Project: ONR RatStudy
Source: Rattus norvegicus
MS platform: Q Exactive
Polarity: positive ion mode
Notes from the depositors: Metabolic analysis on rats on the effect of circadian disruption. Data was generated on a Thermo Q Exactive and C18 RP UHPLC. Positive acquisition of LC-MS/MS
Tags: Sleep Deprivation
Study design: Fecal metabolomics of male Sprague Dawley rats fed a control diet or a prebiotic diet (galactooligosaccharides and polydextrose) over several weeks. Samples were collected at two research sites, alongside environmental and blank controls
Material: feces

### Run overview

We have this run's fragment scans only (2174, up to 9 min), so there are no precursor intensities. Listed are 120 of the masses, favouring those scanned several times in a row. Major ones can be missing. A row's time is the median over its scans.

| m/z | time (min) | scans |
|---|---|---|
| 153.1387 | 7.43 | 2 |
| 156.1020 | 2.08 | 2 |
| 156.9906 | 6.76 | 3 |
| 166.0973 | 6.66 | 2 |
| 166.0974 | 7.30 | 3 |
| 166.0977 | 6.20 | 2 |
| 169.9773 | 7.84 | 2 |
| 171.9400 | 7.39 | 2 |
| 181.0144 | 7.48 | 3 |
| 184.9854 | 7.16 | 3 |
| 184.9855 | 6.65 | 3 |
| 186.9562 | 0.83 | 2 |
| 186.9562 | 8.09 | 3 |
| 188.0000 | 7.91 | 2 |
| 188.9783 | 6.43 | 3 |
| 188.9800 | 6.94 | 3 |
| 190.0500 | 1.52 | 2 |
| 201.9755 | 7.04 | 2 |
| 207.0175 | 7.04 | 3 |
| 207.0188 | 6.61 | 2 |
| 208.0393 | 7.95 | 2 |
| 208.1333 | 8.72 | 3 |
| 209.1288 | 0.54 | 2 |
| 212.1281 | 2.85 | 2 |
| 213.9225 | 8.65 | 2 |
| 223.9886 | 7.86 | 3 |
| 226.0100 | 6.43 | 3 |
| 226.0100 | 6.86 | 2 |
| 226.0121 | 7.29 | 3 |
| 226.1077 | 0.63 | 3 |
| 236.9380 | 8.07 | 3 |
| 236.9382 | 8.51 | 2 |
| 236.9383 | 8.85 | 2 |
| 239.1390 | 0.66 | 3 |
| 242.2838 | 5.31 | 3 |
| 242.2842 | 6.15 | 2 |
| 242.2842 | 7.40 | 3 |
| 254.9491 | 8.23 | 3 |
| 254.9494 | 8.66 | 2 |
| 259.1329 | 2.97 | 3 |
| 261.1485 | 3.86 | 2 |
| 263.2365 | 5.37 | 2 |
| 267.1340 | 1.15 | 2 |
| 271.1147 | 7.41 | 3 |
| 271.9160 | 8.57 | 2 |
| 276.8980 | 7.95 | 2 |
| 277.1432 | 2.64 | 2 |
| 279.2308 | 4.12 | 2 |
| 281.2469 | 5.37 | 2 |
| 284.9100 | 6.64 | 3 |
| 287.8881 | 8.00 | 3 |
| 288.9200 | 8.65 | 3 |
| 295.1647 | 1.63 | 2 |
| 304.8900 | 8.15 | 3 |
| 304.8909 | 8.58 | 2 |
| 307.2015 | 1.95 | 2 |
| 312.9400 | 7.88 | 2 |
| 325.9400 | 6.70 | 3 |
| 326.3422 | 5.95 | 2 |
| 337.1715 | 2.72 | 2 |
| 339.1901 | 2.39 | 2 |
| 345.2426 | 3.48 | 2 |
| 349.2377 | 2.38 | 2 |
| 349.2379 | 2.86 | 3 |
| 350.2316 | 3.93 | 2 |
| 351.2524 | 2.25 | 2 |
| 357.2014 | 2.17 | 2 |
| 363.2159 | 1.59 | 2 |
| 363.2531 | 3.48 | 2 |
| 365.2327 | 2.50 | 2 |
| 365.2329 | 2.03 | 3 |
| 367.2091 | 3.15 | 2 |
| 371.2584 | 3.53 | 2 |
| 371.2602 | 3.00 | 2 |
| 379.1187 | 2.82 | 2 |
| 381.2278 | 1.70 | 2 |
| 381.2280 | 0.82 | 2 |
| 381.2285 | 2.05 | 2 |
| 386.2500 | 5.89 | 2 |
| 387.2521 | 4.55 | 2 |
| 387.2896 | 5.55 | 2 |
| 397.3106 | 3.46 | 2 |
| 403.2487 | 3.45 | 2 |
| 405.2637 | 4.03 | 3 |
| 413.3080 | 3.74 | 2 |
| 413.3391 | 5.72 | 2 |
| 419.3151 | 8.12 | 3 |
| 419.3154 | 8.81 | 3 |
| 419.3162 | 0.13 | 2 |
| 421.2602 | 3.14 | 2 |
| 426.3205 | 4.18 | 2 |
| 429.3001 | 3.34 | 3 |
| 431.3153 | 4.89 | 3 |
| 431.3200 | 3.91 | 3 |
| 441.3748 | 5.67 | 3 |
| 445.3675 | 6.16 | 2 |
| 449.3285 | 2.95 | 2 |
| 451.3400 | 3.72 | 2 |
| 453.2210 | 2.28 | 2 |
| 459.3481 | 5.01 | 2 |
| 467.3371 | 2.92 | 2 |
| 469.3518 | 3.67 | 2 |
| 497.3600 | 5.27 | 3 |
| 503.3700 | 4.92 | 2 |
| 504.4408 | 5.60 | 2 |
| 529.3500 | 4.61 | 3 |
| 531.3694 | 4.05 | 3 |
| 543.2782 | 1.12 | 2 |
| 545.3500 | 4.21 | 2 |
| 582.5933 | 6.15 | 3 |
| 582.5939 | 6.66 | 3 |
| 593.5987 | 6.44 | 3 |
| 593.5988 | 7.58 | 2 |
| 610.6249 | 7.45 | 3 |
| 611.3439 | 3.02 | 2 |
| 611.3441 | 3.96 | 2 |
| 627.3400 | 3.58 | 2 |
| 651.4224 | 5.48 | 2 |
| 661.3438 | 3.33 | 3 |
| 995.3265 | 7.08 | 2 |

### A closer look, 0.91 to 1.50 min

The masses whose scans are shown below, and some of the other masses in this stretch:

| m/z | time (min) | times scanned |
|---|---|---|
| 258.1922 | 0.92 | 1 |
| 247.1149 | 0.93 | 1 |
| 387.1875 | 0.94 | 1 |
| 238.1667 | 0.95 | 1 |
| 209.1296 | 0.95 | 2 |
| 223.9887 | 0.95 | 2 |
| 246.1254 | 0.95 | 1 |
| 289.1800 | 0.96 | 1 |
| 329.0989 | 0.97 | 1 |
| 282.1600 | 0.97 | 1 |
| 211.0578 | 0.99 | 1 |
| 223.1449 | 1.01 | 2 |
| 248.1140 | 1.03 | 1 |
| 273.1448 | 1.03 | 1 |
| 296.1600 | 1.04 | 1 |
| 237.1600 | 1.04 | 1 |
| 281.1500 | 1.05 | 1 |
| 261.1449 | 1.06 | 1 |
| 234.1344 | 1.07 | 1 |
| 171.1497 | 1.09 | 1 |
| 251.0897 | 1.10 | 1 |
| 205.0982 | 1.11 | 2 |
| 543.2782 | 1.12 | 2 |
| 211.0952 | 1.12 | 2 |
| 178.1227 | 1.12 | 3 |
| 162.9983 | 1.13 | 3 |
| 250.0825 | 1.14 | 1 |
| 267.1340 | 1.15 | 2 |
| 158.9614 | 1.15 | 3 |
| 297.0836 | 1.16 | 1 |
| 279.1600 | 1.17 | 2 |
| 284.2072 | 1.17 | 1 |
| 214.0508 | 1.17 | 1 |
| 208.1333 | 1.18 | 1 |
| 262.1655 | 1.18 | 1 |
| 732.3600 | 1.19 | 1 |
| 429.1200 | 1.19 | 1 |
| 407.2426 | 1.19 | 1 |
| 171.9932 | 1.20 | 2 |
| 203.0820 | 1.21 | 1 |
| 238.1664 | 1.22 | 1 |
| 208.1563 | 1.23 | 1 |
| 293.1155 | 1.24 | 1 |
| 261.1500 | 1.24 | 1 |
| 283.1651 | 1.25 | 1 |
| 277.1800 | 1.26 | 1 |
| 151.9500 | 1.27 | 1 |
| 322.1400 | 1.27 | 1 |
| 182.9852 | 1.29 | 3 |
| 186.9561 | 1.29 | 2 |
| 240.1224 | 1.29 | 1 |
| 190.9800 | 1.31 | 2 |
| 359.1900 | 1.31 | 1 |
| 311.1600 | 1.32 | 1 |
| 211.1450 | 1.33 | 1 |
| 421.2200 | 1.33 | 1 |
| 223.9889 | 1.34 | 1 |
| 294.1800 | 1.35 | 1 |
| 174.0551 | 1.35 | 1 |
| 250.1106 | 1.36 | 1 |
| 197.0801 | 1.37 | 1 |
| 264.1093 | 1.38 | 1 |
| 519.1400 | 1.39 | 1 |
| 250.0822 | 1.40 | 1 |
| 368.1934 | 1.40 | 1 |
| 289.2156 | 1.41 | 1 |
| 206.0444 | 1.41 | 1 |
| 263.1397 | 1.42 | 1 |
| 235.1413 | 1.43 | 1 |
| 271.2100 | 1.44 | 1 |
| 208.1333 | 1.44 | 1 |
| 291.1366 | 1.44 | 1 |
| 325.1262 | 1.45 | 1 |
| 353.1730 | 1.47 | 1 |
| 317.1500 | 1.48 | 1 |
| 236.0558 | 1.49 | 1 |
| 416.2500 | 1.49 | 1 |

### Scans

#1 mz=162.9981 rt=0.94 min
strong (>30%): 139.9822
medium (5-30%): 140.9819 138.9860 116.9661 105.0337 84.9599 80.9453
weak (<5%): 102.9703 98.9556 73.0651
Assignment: Likely inorganic or metal-containing ion.

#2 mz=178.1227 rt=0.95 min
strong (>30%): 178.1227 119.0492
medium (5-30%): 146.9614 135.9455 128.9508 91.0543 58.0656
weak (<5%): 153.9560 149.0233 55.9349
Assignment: [M]+ of C11H16NO; a weak lead is trimethyl(phenacyl)azanium, C[N+](C)(C)CC(=O)c1ccccc1 or something close to it.
Structure candidates for C11H16NO [M]+, most likely first: trimethyl(phenacyl)azanium, C[N+](C)(C)CC(=O)c1ccccc1 (36%) | something else (64%)

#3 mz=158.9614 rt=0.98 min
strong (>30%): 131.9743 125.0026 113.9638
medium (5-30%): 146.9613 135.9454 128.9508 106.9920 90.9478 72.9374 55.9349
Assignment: Likely salt cluster ion.

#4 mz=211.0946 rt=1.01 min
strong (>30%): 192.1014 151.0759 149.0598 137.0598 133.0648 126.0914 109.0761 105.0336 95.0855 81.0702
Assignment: By mass alone: 109.0761 C6H9N2+, 95.0855 C7H11+, 81.0702 C6H9+.

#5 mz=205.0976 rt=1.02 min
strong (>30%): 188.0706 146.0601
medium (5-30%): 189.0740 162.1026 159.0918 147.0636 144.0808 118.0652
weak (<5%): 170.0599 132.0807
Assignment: [M+H]+, C11H12N2O2, NC(Cc1c[nH]c2ccccc12)C(=O)O, Tryptophan [level 2] Alternative with the same formula: O=C(O)CNCc1c[nH]c2ccccc12.

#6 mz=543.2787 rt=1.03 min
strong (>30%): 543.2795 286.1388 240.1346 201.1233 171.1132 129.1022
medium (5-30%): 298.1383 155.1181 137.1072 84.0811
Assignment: By mass alone: 137.1072 C8H13N2+, 84.0811 C5H10N+.

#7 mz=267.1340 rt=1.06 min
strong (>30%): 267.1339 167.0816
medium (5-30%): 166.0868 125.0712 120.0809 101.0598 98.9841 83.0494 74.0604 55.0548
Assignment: Assigned ions: 167.0816 C8H11N2O2+, 101.0598 C5H9O2+, 74.0604 C3H8NO+, 55.0548 C4H7+. Best ion formula, uncertain: C13H19N2O4+.

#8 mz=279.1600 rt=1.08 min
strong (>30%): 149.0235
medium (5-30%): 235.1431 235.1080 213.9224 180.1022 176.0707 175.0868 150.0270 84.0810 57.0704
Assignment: Ion C16H23O4+, likely [M+H]+ of C16H22O4; structure open. Class: Benzene and substituted derivatives. A better scan would help confirm this.
Structure candidates for C16H22O4 [M+H]+, most likely first: Octyl hydrogen phthalate, CCCCCCCCOC(=O)c1ccccc1C(=O)O (9%) | Diisobutyl phthalate, CC(C)COC(=O)c1ccccc1C(=O)OCC(C)C (8%) | Dibutyl phthalate, CCCCOC(=O)c1ccccc1C(=O)OCCCC (7%) | 1-O-butyl 2-O-tert-butyl benzene-1,2-dicarboxylate, CCCCOC(=O)c1ccccc1C(=O)OC(C)(C)C (4%) | something else (72%)

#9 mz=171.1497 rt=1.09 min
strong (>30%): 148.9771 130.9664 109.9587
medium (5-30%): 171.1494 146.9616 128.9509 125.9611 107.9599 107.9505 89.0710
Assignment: Best ion formula, uncertain: C9H19N2O+. Much of the strong signal is not assigned to this ion.

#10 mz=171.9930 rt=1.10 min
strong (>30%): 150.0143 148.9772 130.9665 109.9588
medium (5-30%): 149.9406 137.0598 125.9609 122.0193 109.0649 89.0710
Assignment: Likely inorganic or metal-containing ion. A better scan would help confirm this.

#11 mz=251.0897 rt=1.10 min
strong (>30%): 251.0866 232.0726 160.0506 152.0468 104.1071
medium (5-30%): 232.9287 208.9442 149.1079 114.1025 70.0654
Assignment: By mass alone: 104.1071 C5H14NO+, 70.0654 C4H8N+.

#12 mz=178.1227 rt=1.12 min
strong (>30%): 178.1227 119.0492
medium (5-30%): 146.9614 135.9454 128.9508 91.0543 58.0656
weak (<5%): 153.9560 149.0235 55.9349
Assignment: Fragment formulas: 119.0492 C8H7O+, 58.0656 C3H8N+. [M]+ of C11H16NO; a weak lead is trimethyl(phenacyl)azanium, C[N+](C)(C)CC(=O)c1ccccc1 or something close to it.
Structure candidates for C11H16NO [M]+, most likely first: trimethyl(phenacyl)azanium, C[N+](C)(C)CC(=O)c1ccccc1 (36%) | something else (64%)

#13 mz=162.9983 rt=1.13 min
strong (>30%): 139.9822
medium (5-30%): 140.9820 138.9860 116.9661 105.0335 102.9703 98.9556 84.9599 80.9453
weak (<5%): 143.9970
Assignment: Likely inorganic or metal-containing ion.

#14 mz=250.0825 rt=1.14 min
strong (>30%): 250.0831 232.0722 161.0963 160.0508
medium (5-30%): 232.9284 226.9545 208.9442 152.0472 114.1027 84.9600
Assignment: Best ion formula, uncertain: C11H12N3O4+.

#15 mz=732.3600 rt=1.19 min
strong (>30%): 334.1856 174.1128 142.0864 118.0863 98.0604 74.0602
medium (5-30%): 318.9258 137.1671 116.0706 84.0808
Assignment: By mass alone: 118.0863 C5H12NO2+, 116.0706 C5H10NO2+, 84.0808 C5H10N+, 74.0602 C3H8NO+.

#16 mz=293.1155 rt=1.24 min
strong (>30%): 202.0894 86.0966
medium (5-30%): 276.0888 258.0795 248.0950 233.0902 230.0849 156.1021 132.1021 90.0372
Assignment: Assigned product ions: 202.0894 C9H16NO2S+, 86.0966 C5H12N+. Best ion formula, uncertain: C11H21N2O5S+.

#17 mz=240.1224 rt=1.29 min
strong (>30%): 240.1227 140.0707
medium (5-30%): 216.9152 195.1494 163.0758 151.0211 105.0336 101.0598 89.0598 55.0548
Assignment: Best ion formula, uncertain: C12H18NO4+.

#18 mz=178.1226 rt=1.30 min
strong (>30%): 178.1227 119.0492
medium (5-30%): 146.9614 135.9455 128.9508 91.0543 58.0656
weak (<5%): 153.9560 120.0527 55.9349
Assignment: Tentatively trimethyl(phenacyl)azanium, C[N+](C)(C)CC(=O)c1ccccc1 (C11H16NO, [M]+).
Structure candidates for C11H16NO [M]+, most likely first: trimethyl(phenacyl)azanium, C[N+](C)(C)CC(=O)c1ccccc1 (61%) | something else (39%)

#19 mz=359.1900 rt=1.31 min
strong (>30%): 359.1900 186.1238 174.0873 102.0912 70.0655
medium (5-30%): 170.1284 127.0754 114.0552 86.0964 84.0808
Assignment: By mass alone: 114.0552 C5H8NO2+, 86.0964 C5H12N+, 84.0808 C5H10N+, 70.0655 C4H8N+.

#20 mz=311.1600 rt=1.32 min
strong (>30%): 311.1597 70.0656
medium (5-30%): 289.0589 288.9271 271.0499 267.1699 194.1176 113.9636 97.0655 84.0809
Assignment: Ion C15H23N2O5+, likely [M+H]+ of C15H22N2O5; structure open. A better scan would help confirm this.

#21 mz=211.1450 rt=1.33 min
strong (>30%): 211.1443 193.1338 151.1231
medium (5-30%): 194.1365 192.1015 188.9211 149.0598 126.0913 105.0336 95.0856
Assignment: Best ion formula, uncertain: C11H19N2O2+. A better scan would help confirm this.

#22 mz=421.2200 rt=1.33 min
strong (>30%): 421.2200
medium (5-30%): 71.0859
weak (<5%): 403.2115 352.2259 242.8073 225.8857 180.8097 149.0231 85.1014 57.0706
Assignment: Candidate ion formulas, none certain: C23H33O7+, score 0.73; C21H34NaO7+, score 0.24. Top candidate: [M+H]+ of C23H32O7. Mass differences fit H2O to 403.2115. By mass alone: 85.1014 C6H13+, 71.0859 C5H11+, 57.0706 C4H9+.

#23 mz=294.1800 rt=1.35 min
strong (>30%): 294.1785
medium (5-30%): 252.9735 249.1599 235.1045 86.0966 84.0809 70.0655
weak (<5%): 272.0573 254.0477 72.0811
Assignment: Ion C13H25N3NaO3+, likely [M+Na]+ of C13H25N3O3; structure open. This ion alone may not settle the call.

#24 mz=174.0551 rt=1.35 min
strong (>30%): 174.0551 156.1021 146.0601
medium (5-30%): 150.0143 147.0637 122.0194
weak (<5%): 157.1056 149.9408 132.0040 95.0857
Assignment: Ion C10H8NO2+, likely [M+H]+ of C10H7NO2; structure open.
Structure candidates for C10H7NO2 [M+H]+, most likely first: 2-quinolinecarboxylic acid, O=C(O)c1ccc2ccccc2n1 (48%) | something else (52%)

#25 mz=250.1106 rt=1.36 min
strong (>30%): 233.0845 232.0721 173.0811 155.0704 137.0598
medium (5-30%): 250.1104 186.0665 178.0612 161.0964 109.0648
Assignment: Assigned product ions: 233.0845 C10H17O4S+, 155.0704 C8H11O3+, 137.0598 C8H9O2+. Ion C10H20NO4S+, likely [M+NH4]+ of C10H16O4S; structure open.

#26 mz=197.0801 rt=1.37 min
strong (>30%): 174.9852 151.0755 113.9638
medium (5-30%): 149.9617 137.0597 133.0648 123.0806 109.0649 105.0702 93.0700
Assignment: Mass differences fit CH2O2 to 151.0755, C2H4O2 to 137.0597, CH2O2 + H2O to 133.0648, C2H2O3 to 123.0806. By mass alone: 105.0702 C8H9+, 93.0700 C7H9+.

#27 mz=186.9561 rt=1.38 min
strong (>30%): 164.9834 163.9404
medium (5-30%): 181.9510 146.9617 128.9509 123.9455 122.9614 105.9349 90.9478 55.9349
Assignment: Likely inorganic or metal-containing ion.

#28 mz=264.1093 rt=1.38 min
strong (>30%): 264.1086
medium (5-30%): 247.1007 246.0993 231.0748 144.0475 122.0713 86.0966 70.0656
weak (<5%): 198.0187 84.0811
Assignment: Best ion formula, uncertain: C11H14N5O3+. A better scan would help confirm this.

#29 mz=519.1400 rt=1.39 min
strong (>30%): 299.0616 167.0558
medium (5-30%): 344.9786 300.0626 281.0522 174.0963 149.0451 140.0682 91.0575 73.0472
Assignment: Likely siloxane background ion.

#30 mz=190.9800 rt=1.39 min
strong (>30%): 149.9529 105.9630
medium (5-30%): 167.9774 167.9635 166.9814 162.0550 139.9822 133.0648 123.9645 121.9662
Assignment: Likely inorganic or metal-containing ion.

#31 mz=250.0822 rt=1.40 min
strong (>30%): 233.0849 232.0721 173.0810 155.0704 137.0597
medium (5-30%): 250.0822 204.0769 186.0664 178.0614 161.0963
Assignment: Peaks explained: 232.0721 C11H10N3O3+, 155.0704 C8H11O3+, 137.0597 C8H9O2+. Ion C11H12N3O4+, likely [M+H]+ of C11H11N3O4; structure open.

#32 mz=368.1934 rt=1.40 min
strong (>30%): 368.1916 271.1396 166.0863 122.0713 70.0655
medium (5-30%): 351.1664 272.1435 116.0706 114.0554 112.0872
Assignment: Best ion formula, uncertain: C16H26N5O5+. This ion alone may not settle the call.

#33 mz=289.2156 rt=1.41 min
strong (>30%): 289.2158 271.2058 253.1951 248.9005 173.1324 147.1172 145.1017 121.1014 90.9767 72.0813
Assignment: Mass differences fit H2O to 271.2058, 2 H2O to 253.1951. By mass alone: 173.1324 C13H17+, 147.1172 C11H15+, 145.1017 C11H13+, 72.0813 C4H10N+.

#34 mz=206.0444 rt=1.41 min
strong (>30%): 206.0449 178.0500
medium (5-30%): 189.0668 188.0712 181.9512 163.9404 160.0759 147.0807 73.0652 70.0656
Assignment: Best ion formula, uncertain: C10H8NO4+. A better scan would help confirm this.

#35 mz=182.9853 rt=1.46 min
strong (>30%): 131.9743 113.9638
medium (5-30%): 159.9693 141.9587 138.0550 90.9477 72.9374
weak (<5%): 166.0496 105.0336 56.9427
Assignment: Likely inorganic or metal-containing ion.

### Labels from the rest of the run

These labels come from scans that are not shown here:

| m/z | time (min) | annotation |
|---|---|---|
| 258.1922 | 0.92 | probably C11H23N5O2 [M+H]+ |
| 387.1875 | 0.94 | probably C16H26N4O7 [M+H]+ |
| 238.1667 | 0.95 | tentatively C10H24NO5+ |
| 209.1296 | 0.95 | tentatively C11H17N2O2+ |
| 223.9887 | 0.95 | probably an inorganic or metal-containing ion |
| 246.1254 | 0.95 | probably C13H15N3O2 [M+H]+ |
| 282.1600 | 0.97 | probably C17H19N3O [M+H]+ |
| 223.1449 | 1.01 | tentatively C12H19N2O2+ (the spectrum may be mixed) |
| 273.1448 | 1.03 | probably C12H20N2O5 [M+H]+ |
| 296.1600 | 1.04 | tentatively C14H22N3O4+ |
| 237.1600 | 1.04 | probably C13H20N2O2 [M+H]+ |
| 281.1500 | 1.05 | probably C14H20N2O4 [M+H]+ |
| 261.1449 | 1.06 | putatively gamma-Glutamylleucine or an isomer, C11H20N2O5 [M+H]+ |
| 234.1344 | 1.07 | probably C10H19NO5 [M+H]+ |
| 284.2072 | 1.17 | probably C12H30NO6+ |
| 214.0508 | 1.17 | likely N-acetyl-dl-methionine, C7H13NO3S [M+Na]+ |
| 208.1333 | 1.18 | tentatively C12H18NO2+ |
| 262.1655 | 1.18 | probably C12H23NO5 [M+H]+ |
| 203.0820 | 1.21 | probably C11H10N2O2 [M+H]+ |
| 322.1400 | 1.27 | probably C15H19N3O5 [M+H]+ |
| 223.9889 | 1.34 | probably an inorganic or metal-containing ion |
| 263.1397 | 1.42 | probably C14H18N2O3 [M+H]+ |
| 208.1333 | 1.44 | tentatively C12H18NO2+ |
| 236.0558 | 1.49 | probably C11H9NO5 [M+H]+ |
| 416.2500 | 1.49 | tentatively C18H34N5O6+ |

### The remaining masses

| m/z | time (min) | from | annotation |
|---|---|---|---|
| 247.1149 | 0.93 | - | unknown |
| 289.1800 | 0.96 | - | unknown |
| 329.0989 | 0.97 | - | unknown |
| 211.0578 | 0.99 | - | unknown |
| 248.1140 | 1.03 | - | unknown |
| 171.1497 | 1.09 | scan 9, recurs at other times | tentatively C9H19N2O+ (the spectrum may be mixed) (perhaps background, or a peak's tail) |
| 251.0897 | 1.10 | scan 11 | unknown |
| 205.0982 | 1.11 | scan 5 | putatively Tryptophan or an isomer, C11H12N2O2 [M+H]+ |
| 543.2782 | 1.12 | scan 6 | unknown |
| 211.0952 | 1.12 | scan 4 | unknown |
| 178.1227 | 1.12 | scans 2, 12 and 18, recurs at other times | tentatively trimethyl(phenacyl)azanium or an isomer, C11H16NO [M]+ (perhaps background, or a peak's tail) |
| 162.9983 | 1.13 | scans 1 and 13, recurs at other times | probably an inorganic or metal-containing ion (perhaps background, or a peak's tail) |
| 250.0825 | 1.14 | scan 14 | tentatively C11H12N3O4+ |
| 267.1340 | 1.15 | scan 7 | tentatively C13H19N2O4+ |
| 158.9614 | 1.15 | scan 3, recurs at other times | probably a salt cluster ion (perhaps background, or a peak's tail) |
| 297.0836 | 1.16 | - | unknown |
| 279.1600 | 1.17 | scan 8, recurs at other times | probably C16H22O4 [M+H]+ (perhaps background, or a peak's tail) |
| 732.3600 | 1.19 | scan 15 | unknown |
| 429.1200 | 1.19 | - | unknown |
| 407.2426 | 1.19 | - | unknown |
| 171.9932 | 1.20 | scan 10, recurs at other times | probably an inorganic or metal-containing ion (perhaps background, or a peak's tail) |
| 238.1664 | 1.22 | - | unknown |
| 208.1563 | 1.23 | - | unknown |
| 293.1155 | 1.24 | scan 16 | tentatively C11H21N2O5S+ |
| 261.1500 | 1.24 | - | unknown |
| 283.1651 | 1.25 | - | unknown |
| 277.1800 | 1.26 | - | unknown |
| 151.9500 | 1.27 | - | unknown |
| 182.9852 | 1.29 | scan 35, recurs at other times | probably an inorganic or metal-containing ion (perhaps background, or a peak's tail) |
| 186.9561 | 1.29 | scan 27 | probably an inorganic or metal-containing ion |
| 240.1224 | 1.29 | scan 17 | tentatively C12H18NO4+ |
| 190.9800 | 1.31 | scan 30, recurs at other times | probably an inorganic or metal-containing ion (perhaps background, or a peak's tail) |
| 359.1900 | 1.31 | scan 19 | unknown |
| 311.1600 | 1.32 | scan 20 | probably C15H22N2O5 [M+H]+ |
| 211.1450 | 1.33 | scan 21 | tentatively C11H19N2O2+ |
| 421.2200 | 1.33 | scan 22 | unknown |
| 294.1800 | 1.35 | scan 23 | probably C13H25N3O3 [M+Na]+ |
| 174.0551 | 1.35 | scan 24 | probably C10H7NO2 [M+H]+ |
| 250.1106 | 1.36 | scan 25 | probably C10H16O4S [M+NH4]+ |
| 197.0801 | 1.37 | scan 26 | unknown |
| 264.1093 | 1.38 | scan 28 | tentatively C11H14N5O3+ |
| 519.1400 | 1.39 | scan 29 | probably a siloxane background ion |
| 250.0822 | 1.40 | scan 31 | probably C11H11N3O4 [M+H]+ |
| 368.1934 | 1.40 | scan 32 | tentatively C16H26N5O5+ |
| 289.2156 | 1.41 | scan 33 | unknown |
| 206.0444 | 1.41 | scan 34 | tentatively C10H8NO4+ |
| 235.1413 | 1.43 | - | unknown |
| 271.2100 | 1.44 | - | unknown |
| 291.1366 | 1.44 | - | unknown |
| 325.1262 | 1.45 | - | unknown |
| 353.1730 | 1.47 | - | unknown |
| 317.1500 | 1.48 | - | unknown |